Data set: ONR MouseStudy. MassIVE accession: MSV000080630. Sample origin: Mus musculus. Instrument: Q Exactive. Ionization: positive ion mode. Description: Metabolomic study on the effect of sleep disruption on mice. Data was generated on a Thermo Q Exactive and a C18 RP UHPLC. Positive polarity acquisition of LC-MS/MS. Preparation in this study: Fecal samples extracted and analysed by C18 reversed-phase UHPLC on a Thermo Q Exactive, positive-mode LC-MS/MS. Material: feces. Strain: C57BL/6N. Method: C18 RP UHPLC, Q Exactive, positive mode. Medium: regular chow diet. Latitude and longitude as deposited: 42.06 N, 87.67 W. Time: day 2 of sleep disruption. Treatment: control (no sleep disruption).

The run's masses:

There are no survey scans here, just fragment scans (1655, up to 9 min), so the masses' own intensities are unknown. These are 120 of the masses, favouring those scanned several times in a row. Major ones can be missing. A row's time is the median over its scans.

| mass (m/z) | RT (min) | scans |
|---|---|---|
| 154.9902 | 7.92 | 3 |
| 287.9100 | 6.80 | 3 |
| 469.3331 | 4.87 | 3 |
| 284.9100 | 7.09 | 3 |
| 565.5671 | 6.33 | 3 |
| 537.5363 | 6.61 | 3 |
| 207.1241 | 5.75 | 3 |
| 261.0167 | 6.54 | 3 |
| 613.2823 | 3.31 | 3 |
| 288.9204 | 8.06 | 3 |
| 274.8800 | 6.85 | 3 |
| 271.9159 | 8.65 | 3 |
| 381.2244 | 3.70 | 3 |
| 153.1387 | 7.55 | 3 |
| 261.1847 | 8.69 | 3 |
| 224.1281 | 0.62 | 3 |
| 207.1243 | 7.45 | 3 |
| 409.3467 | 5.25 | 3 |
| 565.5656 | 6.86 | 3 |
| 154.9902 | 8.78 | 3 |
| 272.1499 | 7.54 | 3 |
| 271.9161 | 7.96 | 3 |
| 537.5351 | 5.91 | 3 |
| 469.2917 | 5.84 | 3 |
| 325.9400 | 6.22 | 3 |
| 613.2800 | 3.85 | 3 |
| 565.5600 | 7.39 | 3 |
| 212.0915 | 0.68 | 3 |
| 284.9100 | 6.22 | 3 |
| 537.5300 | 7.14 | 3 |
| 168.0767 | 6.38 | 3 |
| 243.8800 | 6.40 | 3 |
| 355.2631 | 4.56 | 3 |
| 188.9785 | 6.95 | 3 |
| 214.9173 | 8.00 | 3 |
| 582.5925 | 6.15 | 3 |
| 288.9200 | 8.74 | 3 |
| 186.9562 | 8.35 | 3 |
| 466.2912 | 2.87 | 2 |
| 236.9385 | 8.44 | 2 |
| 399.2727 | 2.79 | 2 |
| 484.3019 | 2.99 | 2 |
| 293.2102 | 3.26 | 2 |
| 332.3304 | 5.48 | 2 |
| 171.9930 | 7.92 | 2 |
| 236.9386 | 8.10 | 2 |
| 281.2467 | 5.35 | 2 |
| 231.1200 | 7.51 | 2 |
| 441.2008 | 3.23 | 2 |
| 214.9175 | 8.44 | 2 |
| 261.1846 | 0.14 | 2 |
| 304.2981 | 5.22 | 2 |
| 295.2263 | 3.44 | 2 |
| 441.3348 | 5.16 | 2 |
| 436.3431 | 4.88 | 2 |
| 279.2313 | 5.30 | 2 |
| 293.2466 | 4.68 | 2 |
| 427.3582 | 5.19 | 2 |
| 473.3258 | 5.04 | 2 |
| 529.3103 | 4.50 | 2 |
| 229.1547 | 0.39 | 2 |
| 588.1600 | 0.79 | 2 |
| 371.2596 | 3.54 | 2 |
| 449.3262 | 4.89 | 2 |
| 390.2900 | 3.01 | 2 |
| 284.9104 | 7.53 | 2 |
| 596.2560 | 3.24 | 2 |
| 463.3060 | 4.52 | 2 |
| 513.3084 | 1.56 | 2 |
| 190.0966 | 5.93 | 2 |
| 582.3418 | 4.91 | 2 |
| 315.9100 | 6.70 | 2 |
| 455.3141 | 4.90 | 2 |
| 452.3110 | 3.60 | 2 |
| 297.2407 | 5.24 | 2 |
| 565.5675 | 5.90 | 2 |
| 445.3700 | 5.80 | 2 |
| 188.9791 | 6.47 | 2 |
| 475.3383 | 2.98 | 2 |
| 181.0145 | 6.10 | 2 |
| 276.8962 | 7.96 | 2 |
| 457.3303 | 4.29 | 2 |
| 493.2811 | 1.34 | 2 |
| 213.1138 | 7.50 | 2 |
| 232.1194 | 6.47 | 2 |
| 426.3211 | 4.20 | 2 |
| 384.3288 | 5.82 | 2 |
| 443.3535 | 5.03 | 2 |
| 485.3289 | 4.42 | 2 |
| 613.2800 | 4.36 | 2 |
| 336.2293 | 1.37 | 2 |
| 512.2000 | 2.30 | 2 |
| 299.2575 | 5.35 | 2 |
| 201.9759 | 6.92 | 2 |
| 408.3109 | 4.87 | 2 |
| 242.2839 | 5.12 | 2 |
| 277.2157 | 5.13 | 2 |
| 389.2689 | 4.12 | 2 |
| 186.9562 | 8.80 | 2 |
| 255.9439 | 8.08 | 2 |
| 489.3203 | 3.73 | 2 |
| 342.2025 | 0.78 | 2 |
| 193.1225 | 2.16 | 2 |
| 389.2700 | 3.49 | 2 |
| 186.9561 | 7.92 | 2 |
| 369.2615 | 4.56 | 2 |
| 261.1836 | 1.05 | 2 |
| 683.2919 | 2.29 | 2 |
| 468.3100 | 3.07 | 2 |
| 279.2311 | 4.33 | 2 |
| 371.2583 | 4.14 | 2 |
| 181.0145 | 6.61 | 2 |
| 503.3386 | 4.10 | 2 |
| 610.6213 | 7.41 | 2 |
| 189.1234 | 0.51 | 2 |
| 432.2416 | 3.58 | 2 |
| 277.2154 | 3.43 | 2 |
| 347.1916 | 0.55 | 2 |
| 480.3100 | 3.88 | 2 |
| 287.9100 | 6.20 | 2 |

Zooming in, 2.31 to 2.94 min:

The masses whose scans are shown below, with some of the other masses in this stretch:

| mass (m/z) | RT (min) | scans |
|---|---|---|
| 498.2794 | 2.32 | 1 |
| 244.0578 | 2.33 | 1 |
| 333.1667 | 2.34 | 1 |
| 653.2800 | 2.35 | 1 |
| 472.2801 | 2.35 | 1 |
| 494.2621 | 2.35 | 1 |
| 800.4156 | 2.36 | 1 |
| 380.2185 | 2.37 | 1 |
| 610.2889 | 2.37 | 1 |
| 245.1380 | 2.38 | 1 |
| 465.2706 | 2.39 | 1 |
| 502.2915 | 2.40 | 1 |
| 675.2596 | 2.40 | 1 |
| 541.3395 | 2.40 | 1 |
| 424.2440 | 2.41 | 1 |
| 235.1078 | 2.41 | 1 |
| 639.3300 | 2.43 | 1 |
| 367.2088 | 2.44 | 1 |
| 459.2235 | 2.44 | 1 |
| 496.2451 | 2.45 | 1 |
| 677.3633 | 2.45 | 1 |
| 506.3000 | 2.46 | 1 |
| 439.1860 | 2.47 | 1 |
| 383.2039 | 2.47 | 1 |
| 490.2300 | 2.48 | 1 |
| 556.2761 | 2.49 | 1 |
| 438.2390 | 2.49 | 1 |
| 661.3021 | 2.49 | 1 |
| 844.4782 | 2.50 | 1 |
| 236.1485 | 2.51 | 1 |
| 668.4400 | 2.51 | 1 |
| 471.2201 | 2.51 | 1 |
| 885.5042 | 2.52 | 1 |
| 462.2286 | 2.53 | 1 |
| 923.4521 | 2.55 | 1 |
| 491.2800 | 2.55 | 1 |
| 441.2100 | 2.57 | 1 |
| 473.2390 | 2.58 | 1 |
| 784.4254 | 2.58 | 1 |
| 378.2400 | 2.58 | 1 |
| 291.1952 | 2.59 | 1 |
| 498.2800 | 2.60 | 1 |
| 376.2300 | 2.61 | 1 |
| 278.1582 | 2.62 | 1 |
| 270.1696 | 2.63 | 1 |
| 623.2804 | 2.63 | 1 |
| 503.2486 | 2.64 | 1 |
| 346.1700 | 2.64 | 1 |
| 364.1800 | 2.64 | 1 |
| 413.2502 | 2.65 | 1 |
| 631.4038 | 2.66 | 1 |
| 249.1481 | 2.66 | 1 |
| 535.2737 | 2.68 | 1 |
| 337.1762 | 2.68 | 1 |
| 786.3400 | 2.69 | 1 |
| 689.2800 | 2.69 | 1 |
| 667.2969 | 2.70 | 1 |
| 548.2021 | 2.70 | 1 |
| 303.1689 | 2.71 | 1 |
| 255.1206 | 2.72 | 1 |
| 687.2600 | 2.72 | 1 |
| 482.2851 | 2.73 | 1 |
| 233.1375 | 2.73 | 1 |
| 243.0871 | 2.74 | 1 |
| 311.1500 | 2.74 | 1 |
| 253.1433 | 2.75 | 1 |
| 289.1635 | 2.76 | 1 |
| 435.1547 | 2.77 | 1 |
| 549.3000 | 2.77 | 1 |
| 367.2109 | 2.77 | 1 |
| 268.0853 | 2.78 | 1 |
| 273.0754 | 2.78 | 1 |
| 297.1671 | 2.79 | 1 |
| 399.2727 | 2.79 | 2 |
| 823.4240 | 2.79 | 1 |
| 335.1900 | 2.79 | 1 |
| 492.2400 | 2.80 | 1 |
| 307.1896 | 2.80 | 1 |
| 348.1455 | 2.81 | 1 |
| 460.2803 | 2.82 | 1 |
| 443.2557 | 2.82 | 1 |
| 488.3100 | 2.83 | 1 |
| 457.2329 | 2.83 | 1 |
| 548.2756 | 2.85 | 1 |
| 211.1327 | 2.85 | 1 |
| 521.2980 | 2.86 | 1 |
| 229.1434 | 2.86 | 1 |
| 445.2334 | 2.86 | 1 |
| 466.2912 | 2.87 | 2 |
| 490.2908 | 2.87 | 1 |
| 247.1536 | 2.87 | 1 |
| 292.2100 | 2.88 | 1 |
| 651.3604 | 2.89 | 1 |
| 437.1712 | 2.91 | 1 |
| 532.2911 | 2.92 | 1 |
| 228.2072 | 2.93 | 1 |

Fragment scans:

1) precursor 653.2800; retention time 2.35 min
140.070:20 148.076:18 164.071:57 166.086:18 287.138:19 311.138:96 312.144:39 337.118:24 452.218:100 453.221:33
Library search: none. Formula: undetermined.

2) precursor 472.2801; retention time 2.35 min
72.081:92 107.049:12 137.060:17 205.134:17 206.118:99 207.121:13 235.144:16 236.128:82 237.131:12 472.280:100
C26H38N3O5+; most likely C26H37N3O5 as [M+H]+. No structure assigned. Likely class: Phenols.
Annotated peaks: m/z 72.081 C4H10N+; m/z 107.049 C7H7O+; m/z 137.060 C8H9O2+; m/z 205.134 C12H17N2O+; m/z 206.118 C12H16NO2+; m/z 235.144 C13H19N2O2+; m/z 236.128 C13H18NO3+; m/z 472.280 C26H38N3O5+ precursor
Chance of each structure for C26H37N3O5 [M+H]+: COc1cc(CCC(=O)NCCCN(CCCCN)C(=O)CCc2ccc(O)cc2)ccc1O (in silico) 0.12; COc1cc(CCC(=O)N(CCCCN)CCCNC(=O)CCc2ccc(O)cc2)ccc1O (in silico) 0.05; something else 0.83

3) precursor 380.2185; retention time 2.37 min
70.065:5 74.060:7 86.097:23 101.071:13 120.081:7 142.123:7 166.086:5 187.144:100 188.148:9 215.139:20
C19H30N3O5+; most likely C19H29N3O5 as [M+H]+. No structure assigned. Likely class: Polypeptides.
Annotated peaks: m/z 70.065 C4H8N+; m/z 74.060 C3H8NO+; m/z 86.097 C5H12N+; m/z 101.071 C4H9N2O+; m/z 120.081 C8H10N+; m/z 142.123 C8H16NO+; m/z 166.086 C9H12NO2+; m/z 187.144 C9H19N2O2+ (loss of C10H11NO3); m/z 215.139 C10H19N2O3+ (loss of C9H11NO2)
Chance of each structure for C19H29N3O5 [M+H]+: Thr-Ile-Phe, CCC(C)C(NC(=O)C(N)C(C)O)C(=O)NC(Cc1ccccc1)C(=O)O 0.44; Thr-Leu-Phe, CC(C)CC(NC(=O)C(N)C(C)O)C(=O)NC(Cc1ccccc1)C(=O)O 0.07; something else 0.49

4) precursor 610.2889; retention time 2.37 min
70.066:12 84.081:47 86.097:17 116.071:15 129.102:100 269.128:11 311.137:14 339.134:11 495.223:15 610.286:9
C31H40N5O8+; most likely C31H39N5O8 as [M+H]+. No structure assigned. Likely class: Carboxylic acids and derivatives.
Annotated peaks: m/z 70.066 C4H8N+; m/z 84.081 C5H10N+; m/z 86.097 C5H12N+; m/z 116.071 C5H10NO2+; m/z 129.102 C6H13N2O+; m/z 269.128 C16H17N2O2+; m/z 339.134 C19H19N2O4+; m/z 495.223 C26H31N4O6+ (loss of C5H9NO2); m/z 610.286 C31H40N5O8+ precursor

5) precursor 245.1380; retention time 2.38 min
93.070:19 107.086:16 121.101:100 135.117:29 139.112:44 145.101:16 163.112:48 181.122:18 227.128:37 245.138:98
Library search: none. Formula: undetermined. Precursor loses H2O to 227.128, CH2O2 + H2O to 181.122. Fragments with one fitting formula: 135.117 C10H15+, 121.101 C9H13+, 107.086 C8H11+, 93.070 C7H9+.

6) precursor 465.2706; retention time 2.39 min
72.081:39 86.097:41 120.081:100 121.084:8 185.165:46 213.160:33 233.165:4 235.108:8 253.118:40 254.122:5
C23H37N4O6+; most likely C23H36N4O6 as [M+H]+. No structure assigned. Likely class: Polypeptides.
Annotated peaks: m/z 72.081 C4H10N+; m/z 86.097 C5H12N+; m/z 120.081 C8H10N+; m/z 185.165 C10H21N2O+; m/z 213.160 C11H21N2O2+; m/z 233.165 C14H21N2O+; m/z 235.108 C12H15N2O3+; m/z 253.118 C12H17N2O4+
Chance of each structure for C23H36N4O6 [M+H]+: CC(C)CC(NC(=O)C(N)C(C)C)C(=O)NC(Cc1ccccc1)C(=O)NC(CO)C(=O)O (in silico) 0.13; CCC(C)C(NC(=O)C(N)C(C)C)C(=O)NC(Cc1ccccc1)C(=O)NC(CO)C(=O)O (in silico) 0.05; something else 0.82

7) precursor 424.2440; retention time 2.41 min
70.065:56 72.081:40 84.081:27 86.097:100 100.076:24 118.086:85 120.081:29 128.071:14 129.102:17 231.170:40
C21H34N3O6+; most likely C21H33N3O6 as [M+H]+. No structure assigned. Likely class: Carboxylic acids and derivatives.
Annotated peaks: m/z 70.065 C4H8N+; m/z 72.081 C4H10N+; m/z 84.081 C5H10N+; m/z 86.097 C5H12N+; m/z 100.076 C5H10NO+; m/z 118.086 C5H12NO2+; m/z 120.081 C8H10N+; m/z 128.071 C6H10NO2+; m/z 129.102 C6H13N2O+; m/z 231.170 C11H23N2O3+ (loss of C10H11NO3)

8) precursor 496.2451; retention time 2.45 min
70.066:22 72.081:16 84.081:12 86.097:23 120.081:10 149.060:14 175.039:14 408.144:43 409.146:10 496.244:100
Ion formula probably C27H34N3O6+.
Annotated peaks: m/z 70.066 C4H8N+; m/z 72.081 C4H10N+; m/z 84.081 C5H10N+; m/z 86.097 C5H12N+; m/z 120.081 C8H10N+; m/z 149.060 C9H9O2+; m/z 175.039 C10H7O3+; m/z 408.144 C23H22NO6+ (loss of C4H12N2); m/z 496.244 C27H34N3O6+ precursor
Chance of each structure for C27H33N3O6 [M+H]+: COc1c2ccc(c1OC)Oc1cc(ccc1O)C=CC(=O)NCCCNCCCCNC(=O)C=C2 0.09; COc1cc2cc(OC)c1C=CC(=O)NCCCCNCCCNC(=O)C=Cc1ccc(O)c(c1)O2 0.05; COc1cc2ccc1Oc1cc(cc(OC)c1O)C=CC(=O)NCCCCNCCCNC(=O)C=C2 (in silico) 0.04; something else 0.82

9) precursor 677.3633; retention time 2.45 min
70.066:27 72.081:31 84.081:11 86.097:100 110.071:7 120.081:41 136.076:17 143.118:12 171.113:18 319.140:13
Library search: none. Formula: undetermined. Fragments with one fitting formula: 120.081 C8H10N+, 86.097 C5H12N+, 84.081 C5H10N+, 72.081 C4H10N+, 70.066 C4H8N+. Often a marker: 120.081 (phenylalanine immonium), 86.097 (leucine or isoleucine immonium), 70.066 (proline immonium); isomers are possible.

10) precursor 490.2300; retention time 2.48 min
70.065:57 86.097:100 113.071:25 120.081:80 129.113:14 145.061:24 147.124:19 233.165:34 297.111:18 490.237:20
Ion formula probably C26H33N3NaO5+. This ion alone may not settle the call.
Annotated peaks: m/z 70.065 C4H8N+; m/z 86.097 C5H12N+; m/z 113.071 C5H9N2O+; m/z 120.081 C8H10N+; m/z 145.061 C5H9N2O3+; m/z 233.165 C14H21N2O+; m/z 490.237 C26H33N3NaO5+ precursor

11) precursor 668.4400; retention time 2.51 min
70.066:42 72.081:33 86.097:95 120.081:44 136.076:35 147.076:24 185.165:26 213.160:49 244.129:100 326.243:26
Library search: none. Formula: undetermined. Fragments with one fitting formula: 120.081 C8H10N+, 86.097 C5H12N+, 72.081 C4H10N+, 70.066 C4H8N+. Often a marker: 120.081 (phenylalanine immonium), 86.097 (leucine or isoleucine immonium), 70.066 (proline immonium); isomers are possible.

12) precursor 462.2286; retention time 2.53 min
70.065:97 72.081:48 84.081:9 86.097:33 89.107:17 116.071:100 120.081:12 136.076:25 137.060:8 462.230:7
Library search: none. Formula: undetermined. Fragments with one fitting formula: 120.081 C8H10N+, 116.071 C5H10NO2+, 89.107 C4H13N2+, 86.097 C5H12N+, 84.081 C5H10N+, 72.081 C4H10N+, 70.065 C4H8N+. Often a marker: 86.097 (leucine or isoleucine immonium), 70.065 (proline immonium); isomers are possible.

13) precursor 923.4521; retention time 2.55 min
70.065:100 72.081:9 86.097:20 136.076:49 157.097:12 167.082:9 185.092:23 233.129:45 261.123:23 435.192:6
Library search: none. Formula: undetermined. Fragments with one fitting formula: 86.097 C5H12N+, 72.081 C4H10N+, 70.065 C4H8N+. Often a marker: 86.097 (leucine or isoleucine immonium), 70.065 (proline immonium); isomers are possible.

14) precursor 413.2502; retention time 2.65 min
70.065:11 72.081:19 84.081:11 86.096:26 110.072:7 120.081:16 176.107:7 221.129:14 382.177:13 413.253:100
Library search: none. Formula: undetermined. Fragments with one fitting formula: 120.081 C8H10N+, 86.096 C5H12N+, 84.081 C5H10N+, 72.081 C4H10N+, 70.065 C4H8N+. Often a marker: 120.081 (phenylalanine immonium), 86.096 (leucine or isoleucine immonium), 84.081 (lysine or pipecolate immonium); isomers are possible.

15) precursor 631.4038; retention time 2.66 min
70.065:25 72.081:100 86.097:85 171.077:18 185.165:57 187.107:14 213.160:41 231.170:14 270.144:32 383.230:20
Tentatively CC(C)CC(N)C(=O)NC(C(=O)NC(C(=O)NC(C(=O)NC(CO)C(=O)NC(CC(C)C)C(=O)O)C(C)C)C(C)O)C(C)C or a related isomer (C29H54N6O9, [M+H]+).
Annotated peaks: m/z 70.065 C4H8N+; m/z 72.081 C4H10N+; m/z 86.097 C5H12N+; m/z 171.077 C7H11N2O3+; m/z 185.165 C10H21N2O+; m/z 187.107 C8H15N2O3+; m/z 213.160 C11H21N2O2+; m/z 231.170 C11H23N2O3+; m/z 270.144 C12H20N3O4+

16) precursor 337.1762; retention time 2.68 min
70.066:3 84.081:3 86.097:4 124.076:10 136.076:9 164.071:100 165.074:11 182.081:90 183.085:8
Ion formula probably C17H25N2O5+. This ion alone may not settle the call.
Annotated peaks: m/z 86.097 C5H12N+; m/z 124.076 C7H10NO+; m/z 136.076 C8H10NO+; m/z 164.071 C9H10NO2+ (loss of C8H15NO3); m/z 182.081 C9H12NO3+ (loss of C8H13NO2)

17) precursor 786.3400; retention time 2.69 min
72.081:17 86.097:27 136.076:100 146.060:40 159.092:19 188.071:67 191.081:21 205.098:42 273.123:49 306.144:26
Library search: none. Formula: undetermined. Fragments with one fitting formula: 86.097 C5H12N+, 72.081 C4H10N+. Often a marker: 86.097 (leucine or isoleucine immonium); isomers are possible.

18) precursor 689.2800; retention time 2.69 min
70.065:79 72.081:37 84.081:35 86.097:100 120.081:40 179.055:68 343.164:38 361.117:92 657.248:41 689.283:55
Ion formula probably C34H42N4NaO10+.
Annotated peaks: m/z 70.065 C4H8N+; m/z 72.081 C4H10N+; m/z 84.081 C5H10N+; m/z 86.097 C5H12N+; m/z 120.081 C8H10N+; m/z 689.283 C34H42N4NaO10+ precursor

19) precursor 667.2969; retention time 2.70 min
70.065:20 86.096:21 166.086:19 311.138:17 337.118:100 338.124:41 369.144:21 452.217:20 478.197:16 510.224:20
Ion formula probably C34H43N4O10+. A better scan would help confirm this.
Annotated peaks: m/z 70.065 C4H8N+; m/z 86.096 C5H12N+; m/z 166.086 C9H12NO2+; m/z 311.138 C18H19N2O3+; m/z 337.118 C19H17N2O4+; m/z 369.144 C20H21N2O5+; m/z 452.217 C25H30N3O5+; m/z 478.197 C26H28N3O6+ (loss of C8H15NO4); m/z 510.224 C27H32N3O7+ (loss of C7H11NO3)

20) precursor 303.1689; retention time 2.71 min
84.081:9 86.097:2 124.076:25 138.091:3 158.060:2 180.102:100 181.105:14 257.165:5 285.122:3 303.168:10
Ion formula probably C17H23N2O3+.
Annotated peaks: m/z 84.081 C5H10N+; m/z 124.076 C7H10NO+ (loss of C10H13NO2); m/z 180.102 C10H14NO2+ (loss of C7H9NO); m/z 257.165 C16H21N2O+ (loss of CH2O2); m/z 303.168 C17H23N2O3+ precursor

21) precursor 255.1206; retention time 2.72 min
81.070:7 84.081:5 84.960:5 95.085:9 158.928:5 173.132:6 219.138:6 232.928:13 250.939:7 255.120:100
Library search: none. Formula: undetermined. Fragments with one fitting formula: 95.085 C7H11+, 84.081 C5H10N+, 81.070 C6H9+. Often a marker: 84.081 (lysine or pipecolate immonium); isomers are possible.

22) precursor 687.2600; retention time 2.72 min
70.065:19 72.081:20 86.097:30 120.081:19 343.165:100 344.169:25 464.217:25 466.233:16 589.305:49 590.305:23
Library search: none. Formula: undetermined. Fragments with one fitting formula: 120.081 C8H10N+, 86.097 C5H12N+, 72.081 C4H10N+, 70.065 C4H8N+. Often a marker: 120.081 (phenylalanine immonium), 86.097 (leucine or isoleucine immonium), 70.065 (proline immonium); isomers are possible.

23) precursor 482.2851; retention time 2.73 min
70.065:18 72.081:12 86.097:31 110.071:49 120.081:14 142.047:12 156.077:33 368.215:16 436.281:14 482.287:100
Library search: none. Formula: undetermined. Precursor loses CH2O2 to 436.281. Fragments with one fitting formula: 120.081 C8H10N+, 86.097 C5H12N+, 72.081 C4H10N+, 70.065 C4H8N+. Often a marker: 120.081 (phenylalanine immonium), 86.097 (leucine or isoleucine immonium), 70.065 (proline immonium); isomers are possible.

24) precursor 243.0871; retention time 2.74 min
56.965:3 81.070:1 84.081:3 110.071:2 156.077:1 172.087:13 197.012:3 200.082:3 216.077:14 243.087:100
[M+H]+ of C12H10N4O2, probably lumichrome, Cc1cc2nc3[nH]c(=O)[nH]c(=O)c3nc2cc1C. Likely class: Pteridines and derivatives.
Annotated peaks: m/z 172.087 C10H10N3+ (loss of C2HNO2); m/z 200.082 C11H10N3O+ (loss of HNCO); m/z 216.077 C11H10N3O2+ (loss of HCN); m/z 243.087 C12H11N4O2+ precursor
Chance of each structure for C12H10N4O2 [M+H]+: lumichrome, Cc1cc2nc3[nH]c(=O)[nH]c(=O)c3nc2cc1C 0.88; something else 0.12

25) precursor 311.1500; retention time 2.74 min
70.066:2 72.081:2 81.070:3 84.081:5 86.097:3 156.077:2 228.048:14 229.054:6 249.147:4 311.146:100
Likely metal adduct ion.

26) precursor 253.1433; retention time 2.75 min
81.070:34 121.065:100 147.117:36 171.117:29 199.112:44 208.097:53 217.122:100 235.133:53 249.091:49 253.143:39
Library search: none. Formula: undetermined. Precursor loses H2O to 235.133, 2 H2O to 217.122, 3 H2O to 199.112. Fragments with one fitting formula: 147.117 C11H15+, 81.070 C6H9+.

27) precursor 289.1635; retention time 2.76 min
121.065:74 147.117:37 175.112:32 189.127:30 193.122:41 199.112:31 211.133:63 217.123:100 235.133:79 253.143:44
C14H25O6+; most likely C14H24O6 as [M+H]+. No structure assigned. A better scan would help confirm this.
Annotated peaks: m/z 121.065 C8H9O+; m/z 147.117 C11H15+; m/z 175.112 C12H15O+; m/z 189.127 C13H17O+; m/z 193.122 C12H17O2+; m/z 199.112 C14H15O+; m/z 211.133 C12H19O3+ (loss of C2H6O3); m/z 217.123 C14H17O2+; m/z 235.133 C14H19O3+ (loss of 3 H2O); m/z 253.143 C14H21O4+ (loss of 2 H2O)
Chance of each structure for C14H24O6 [M+H]+: 3,10-dihydroxy-4,9-dimethyldodec-6-enedioic acid, CC(CC=CCC(C)C(O)CC(=O)O)C(O)CC(=O)O 0.24; something else 0.76

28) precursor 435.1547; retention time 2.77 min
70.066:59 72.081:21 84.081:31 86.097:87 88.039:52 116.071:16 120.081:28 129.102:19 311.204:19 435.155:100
C19H28N2NaO6S+; most likely C19H28N2O6S as [M+Na]+. No structure assigned. This ion alone may not settle the call.
Annotated peaks: m/z 70.066 C4H8N+; m/z 72.081 C4H10N+; m/z 84.081 C5H10N+; m/z 86.097 C5H12N+; m/z 88.039 C3H6NO2+; m/z 116.071 C5H10NO2+; m/z 120.081 C8H10N+; m/z 129.102 C6H13N2O+; m/z 435.155 C19H28N2NaO6S+ precursor

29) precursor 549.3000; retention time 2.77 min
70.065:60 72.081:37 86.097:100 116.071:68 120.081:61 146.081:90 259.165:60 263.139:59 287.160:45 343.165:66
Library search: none. Formula: undetermined. Fragments with one fitting formula: 146.081 C6H12NO3+, 120.081 C8H10N+, 116.071 C5H10NO2+, 86.097 C5H12N+, 72.081 C4H10N+, 70.065 C4H8N+. Often a marker: 120.081 (phenylalanine immonium), 86.097 (leucine or isoleucine immonium), 70.065 (proline immonium); isomers are possible.

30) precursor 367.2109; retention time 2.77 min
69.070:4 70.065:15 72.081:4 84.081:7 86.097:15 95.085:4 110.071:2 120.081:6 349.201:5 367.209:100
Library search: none. Formula: undetermined. Precursor loses H2O to 349.201. Fragments with one fitting formula: 120.081 C8H10N+, 95.085 C7H11+, 86.097 C5H12N+, 84.081 C5H10N+, 72.081 C4H10N+, 70.065 C4H8N+, 69.070 C5H9+. Often a marker: 120.081 (phenylalanine immonium), 86.097 (leucine or isoleucine immonium), 84.081 (lysine or pipecolate immonium); isomers are possible.

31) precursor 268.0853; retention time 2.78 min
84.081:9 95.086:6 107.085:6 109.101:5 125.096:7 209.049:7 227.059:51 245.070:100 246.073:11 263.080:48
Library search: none. Formula: undetermined. Fragments with one fitting formula: 109.101 C8H13+, 107.085 C8H11+, 95.086 C7H11+, 84.081 C5H10N+.

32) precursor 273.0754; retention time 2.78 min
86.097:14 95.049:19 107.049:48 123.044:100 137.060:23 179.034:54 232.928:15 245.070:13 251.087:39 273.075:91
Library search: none. Formula: undetermined. Fragments with one fitting formula: 86.097 C5H12N+.

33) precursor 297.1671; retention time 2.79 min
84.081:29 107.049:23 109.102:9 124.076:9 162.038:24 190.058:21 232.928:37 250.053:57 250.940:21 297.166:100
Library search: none. Formula: undetermined. Fragments with one fitting formula: 109.102 C8H13+, 84.081 C5H10N+. Often a marker: 84.081 (lysine or pipecolate immonium); isomers are possible.

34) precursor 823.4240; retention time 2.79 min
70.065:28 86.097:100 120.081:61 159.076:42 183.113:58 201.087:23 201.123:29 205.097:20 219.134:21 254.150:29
C37H59N8O13+; most likely C37H58N8O13 as [M+H]+. No structure assigned.
Annotated peaks: m/z 70.065 C4H8N+; m/z 86.097 C5H12N+; m/z 120.081 C8H10N+; m/z 159.076 C6H11N2O3+; m/z 183.113 C9H15N2O2+; m/z 201.123 C9H17N2O3+; m/z 205.097 C11H13N2O2+; m/z 254.150 C12H20N3O3+

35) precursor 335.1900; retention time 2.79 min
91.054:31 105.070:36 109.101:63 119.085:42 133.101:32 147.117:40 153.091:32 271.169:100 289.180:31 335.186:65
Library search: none. Formula: undetermined. Fragments with one fitting formula: 147.117 C11H15+, 133.101 C10H13+, 119.085 C9H11+, 109.101 C8H13+, 105.070 C8H9+, 91.054 C7H7+. Often a marker: 91.054 (benzyl or tropylium); isomers are possible.

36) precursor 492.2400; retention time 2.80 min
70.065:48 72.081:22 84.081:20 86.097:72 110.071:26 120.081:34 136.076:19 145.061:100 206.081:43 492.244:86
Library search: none. Formula: undetermined. Fragments with one fitting formula: 120.081 C8H10N+, 86.097 C5H12N+, 84.081 C5H10N+, 72.081 C4H10N+, 70.065 C4H8N+. Often a marker: 120.081 (phenylalanine immonium), 86.097 (leucine or isoleucine immonium), 84.081 (lysine or pipecolate immonium); isomers are possible.

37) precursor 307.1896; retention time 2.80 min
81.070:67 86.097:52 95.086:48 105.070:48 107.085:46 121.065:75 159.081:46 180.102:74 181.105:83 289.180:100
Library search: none. Formula: undetermined. Precursor loses H2O to 289.180. Fragments with one fitting formula: 107.085 C8H11+, 105.070 C8H9+, 95.086 C7H11+, 86.097 C5H12N+, 81.070 C6H9+. Often a marker: 86.097 (leucine or isoleucine immonium); isomers are possible.

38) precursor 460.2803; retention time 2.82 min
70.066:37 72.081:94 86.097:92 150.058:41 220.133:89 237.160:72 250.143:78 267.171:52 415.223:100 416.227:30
Ion formula probably C25H38N3O5+. This ion alone may not settle the call.
Annotated peaks: m/z 70.066 C4H8N+; m/z 72.081 C4H10N+; m/z 86.097 C5H12N+; m/z 220.133 C13H18NO2+; m/z 237.160 C13H21N2O2+; m/z 250.143 C14H20NO3+; m/z 267.171 C14H23N2O3+ (loss of C11H15NO2); m/z 415.223 C23H31N2O5+ (loss of C2H7N)

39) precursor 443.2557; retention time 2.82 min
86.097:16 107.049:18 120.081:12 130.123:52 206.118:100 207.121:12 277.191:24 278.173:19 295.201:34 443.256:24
C25H35N2O5+; most likely C25H34N2O5 as [M+H]+. No structure assigned.
Annotated peaks: m/z 86.097 C5H12N+; m/z 107.049 C7H7O+; m/z 120.081 C8H10N+; m/z 130.123 C7H16NO+; m/z 206.118 C12H16NO2+; m/z 277.191 C16H25N2O2+ (loss of C9H10O3); m/z 295.201 C16H27N2O3+ (loss of C9H8O2); m/z 443.256 C25H35N2O5+ precursor
Chance of each structure for C25H34N2O5 [M+H]+: O=C(CCc1ccc(O)cc1)NCCCN(CCCCO)C(=O)CCc1ccc(O)cc1 (in silico) 0.18; something else 0.82

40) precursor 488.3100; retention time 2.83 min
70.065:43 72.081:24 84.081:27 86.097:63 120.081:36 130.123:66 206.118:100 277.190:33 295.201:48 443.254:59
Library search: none. Formula: undetermined. Precursor loses C2H7N to 443.254. Fragments with one fitting formula: 120.081 C8H10N+, 86.097 C5H12N+, 84.081 C5H10N+, 72.081 C4H10N+, 70.065 C4H8N+. Often a marker: 120.081 (phenylalanine immonium), 86.097 (leucine or isoleucine immonium), 84.081 (lysine or pipecolate immonium); isomers are possible.

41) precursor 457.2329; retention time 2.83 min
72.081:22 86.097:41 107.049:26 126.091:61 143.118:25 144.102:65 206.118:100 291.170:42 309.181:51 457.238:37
Ion formula probably C25H33N2O6+.
Annotated peaks: m/z 72.081 C4H10N+; m/z 86.097 C5H12N+; m/z 107.049 C7H7O+; m/z 126.091 C7H12NO+; m/z 143.118 C7H15N2O+; m/z 144.102 C7H14NO2+; m/z 206.118 C12H16NO2+; m/z 291.170 C16H23N2O3+ (loss of C9H10O3); m/z 309.181 C16H25N2O4+ (loss of C9H8O2); m/z 457.238 C25H33N2O6+ precursor
Chance of each structure for C25H32N2O6 [M+H]+: O=C(O)CCCN(CCCNC(=O)CCc1ccc(O)cc1)C(=O)CCc1ccc(O)cc1 (in silico) 0.12; something else 0.88

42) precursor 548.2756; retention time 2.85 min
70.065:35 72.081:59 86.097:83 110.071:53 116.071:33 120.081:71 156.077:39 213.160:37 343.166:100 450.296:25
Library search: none. Formula: undetermined. Fragments with one fitting formula: 120.081 C8H10N+, 116.071 C5H10NO2+, 86.097 C5H12N+, 72.081 C4H10N+, 70.065 C4H8N+. Often a marker: 120.081 (phenylalanine immonium), 86.097 (leucine or isoleucine immonium), 70.065 (proline immonium); isomers are possible.

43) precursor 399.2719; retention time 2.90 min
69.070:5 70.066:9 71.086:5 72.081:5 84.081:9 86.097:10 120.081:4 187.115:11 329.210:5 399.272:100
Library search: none. Formula: undetermined. Fragments with one fitting formula: 120.081 C8H10N+, 86.097 C5H12N+, 84.081 C5H10N+, 72.081 C4H10N+, 71.086 C5H11+, 70.066 C4H8N+, 69.070 C5H9+. Often a marker: 120.081 (phenylalanine immonium), 86.097 (leucine or isoleucine immonium), 84.081 (lysine or pipecolate immonium); isomers are possible.

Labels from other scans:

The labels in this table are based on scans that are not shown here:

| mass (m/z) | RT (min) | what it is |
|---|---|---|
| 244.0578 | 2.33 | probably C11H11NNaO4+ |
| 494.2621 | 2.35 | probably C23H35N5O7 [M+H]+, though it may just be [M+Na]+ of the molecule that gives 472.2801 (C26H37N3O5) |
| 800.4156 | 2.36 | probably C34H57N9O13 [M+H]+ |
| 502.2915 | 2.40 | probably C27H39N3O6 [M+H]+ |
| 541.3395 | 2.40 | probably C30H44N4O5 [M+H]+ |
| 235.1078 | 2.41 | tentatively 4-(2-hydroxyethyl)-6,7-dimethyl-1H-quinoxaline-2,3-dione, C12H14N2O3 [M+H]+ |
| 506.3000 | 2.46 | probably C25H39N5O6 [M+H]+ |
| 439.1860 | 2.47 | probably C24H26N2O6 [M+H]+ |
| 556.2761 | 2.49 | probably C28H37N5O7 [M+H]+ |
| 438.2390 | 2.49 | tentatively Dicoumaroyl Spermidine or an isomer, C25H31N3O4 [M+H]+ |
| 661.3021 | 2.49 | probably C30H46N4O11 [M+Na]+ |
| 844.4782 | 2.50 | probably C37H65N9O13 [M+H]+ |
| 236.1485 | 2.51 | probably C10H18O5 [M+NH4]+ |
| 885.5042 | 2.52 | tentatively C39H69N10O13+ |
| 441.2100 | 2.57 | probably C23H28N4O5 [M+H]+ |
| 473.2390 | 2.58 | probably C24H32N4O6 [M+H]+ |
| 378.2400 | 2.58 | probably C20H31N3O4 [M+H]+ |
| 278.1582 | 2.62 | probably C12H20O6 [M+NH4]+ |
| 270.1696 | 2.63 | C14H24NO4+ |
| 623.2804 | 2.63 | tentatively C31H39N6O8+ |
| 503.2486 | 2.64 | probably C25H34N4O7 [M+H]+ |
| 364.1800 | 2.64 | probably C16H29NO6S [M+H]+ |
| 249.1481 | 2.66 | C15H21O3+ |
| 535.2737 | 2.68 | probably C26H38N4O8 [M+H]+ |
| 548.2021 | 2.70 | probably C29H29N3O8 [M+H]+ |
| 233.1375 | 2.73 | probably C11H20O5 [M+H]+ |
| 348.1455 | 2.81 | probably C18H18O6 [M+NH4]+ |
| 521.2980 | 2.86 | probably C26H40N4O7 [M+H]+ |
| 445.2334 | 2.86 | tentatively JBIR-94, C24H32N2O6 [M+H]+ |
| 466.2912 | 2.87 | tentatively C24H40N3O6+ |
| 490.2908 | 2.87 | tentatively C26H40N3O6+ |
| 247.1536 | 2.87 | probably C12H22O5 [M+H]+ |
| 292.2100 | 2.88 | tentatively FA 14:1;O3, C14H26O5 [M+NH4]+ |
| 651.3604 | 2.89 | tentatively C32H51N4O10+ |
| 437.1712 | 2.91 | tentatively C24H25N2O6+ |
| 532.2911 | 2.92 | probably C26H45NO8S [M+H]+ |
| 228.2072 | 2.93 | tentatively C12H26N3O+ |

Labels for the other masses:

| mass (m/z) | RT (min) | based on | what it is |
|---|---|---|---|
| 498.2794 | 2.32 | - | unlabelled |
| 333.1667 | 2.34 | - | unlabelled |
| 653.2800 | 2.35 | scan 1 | unlabelled |
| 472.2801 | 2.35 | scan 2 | probably C26H37N3O5 [M+H]+ |
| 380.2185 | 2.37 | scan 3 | probably C19H29N3O5 [M+H]+ |
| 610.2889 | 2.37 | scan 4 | probably C31H39N5O8 [M+H]+ |
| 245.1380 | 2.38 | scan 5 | unlabelled |
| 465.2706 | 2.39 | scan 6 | probably C23H36N4O6 [M+H]+ |
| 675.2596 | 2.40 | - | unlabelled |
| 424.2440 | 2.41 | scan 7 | probably C21H33N3O6 [M+H]+ |
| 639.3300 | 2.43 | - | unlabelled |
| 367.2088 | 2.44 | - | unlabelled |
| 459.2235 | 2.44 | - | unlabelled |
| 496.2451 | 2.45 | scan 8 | tentatively C27H34N3O6+ |
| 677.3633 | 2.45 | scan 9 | unlabelled |
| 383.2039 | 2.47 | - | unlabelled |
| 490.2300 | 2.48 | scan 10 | tentatively C26H33N3NaO5+ |
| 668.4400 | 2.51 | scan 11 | unlabelled |
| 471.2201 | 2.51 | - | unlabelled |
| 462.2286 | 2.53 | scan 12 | unlabelled |
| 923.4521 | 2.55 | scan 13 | unlabelled |
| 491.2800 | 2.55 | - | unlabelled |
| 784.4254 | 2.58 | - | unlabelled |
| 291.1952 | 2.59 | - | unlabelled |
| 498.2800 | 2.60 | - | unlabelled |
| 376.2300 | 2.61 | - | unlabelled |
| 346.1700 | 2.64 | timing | probably [M+H-H2O]+ of the molecule that gives 364.1800 (C16H29NO6S) |
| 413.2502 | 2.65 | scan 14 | unlabelled |
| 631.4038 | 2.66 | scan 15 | tentatively CC(C)CC(N)C(=O)NC(C(=O)NC(C(=O)NC(C(=O)NC(CO)C(=O)NC(CC(C)C)C(=O)O)C(C)C)C(C)O)C(C)C or an isomer, C29H54N6O9 [M+H]+ |
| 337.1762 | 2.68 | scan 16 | tentatively C17H25N2O5+ |
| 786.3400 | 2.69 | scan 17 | unlabelled |
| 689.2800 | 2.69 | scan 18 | tentatively C34H42N4NaO10+ |
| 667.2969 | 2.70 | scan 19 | tentatively C34H43N4O10+ |
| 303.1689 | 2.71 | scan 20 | tentatively C17H23N2O3+ |
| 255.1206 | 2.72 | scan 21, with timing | probably [M+Na]+ of the molecule that gives 233.1375 (C11H20O5) |
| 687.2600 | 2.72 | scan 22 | unlabelled |
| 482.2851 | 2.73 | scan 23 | unlabelled |
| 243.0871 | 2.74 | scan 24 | likely lumichrome, C12H10N4O2 [M+H]+ |
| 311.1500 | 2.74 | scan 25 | probably a metal adduct ion |
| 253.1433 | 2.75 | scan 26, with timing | probably [M+H-2H2O]+ of the molecule that gives 289.1635 (C14H24O6) |
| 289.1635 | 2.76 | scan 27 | probably C14H24O6 [M+H]+ |
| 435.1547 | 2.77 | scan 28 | probably C19H28N2O6S [M+Na]+ |
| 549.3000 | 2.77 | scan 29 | unlabelled |
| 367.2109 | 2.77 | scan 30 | unlabelled |
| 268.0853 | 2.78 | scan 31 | unlabelled |
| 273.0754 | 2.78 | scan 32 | unlabelled |
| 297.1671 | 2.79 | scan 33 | unlabelled |
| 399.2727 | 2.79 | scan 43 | unlabelled |
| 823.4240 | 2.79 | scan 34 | probably C37H58N8O13 [M+H]+ |
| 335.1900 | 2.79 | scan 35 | unlabelled |
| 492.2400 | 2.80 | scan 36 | unlabelled |
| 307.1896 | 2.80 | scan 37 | unlabelled |
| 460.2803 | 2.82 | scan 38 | tentatively C25H38N3O5+ |
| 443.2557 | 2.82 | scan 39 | probably C25H34N2O5 [M+H]+ |
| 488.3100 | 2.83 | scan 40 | unlabelled |
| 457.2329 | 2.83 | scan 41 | tentatively C25H33N2O6+ |
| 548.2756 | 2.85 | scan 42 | unlabelled |
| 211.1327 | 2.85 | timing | probably [M+H-2H2O]+ of the molecule that gives 247.1536 (C12H22O5) |
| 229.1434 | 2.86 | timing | probably [M+H-H2O]+ of the molecule that gives 247.1536 (C12H22O5) |

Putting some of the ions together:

- At 2.64 min, 2 masses probably come from one molecule, C16H29NO6S: 364.1800 [M+H]+ and 346.1700 [M+H-H2O]+.
- At 2.73 min, 2 masses probably come from one molecule, C11H20O5: 233.1375 [M+H]+ and 255.1206 [M+Na]+.
- At 2.76 min, 2 masses probably come from one molecule, C14H24O6: 289.1635 [M+H]+ and 253.1433 [M+H-2H2O]+.
- At 2.87 min, 3 masses probably come from one molecule, C12H22O5: 247.1536 [M+H]+, 229.1434 [M+H-H2O]+ and 211.1327 [M+H-2H2O]+.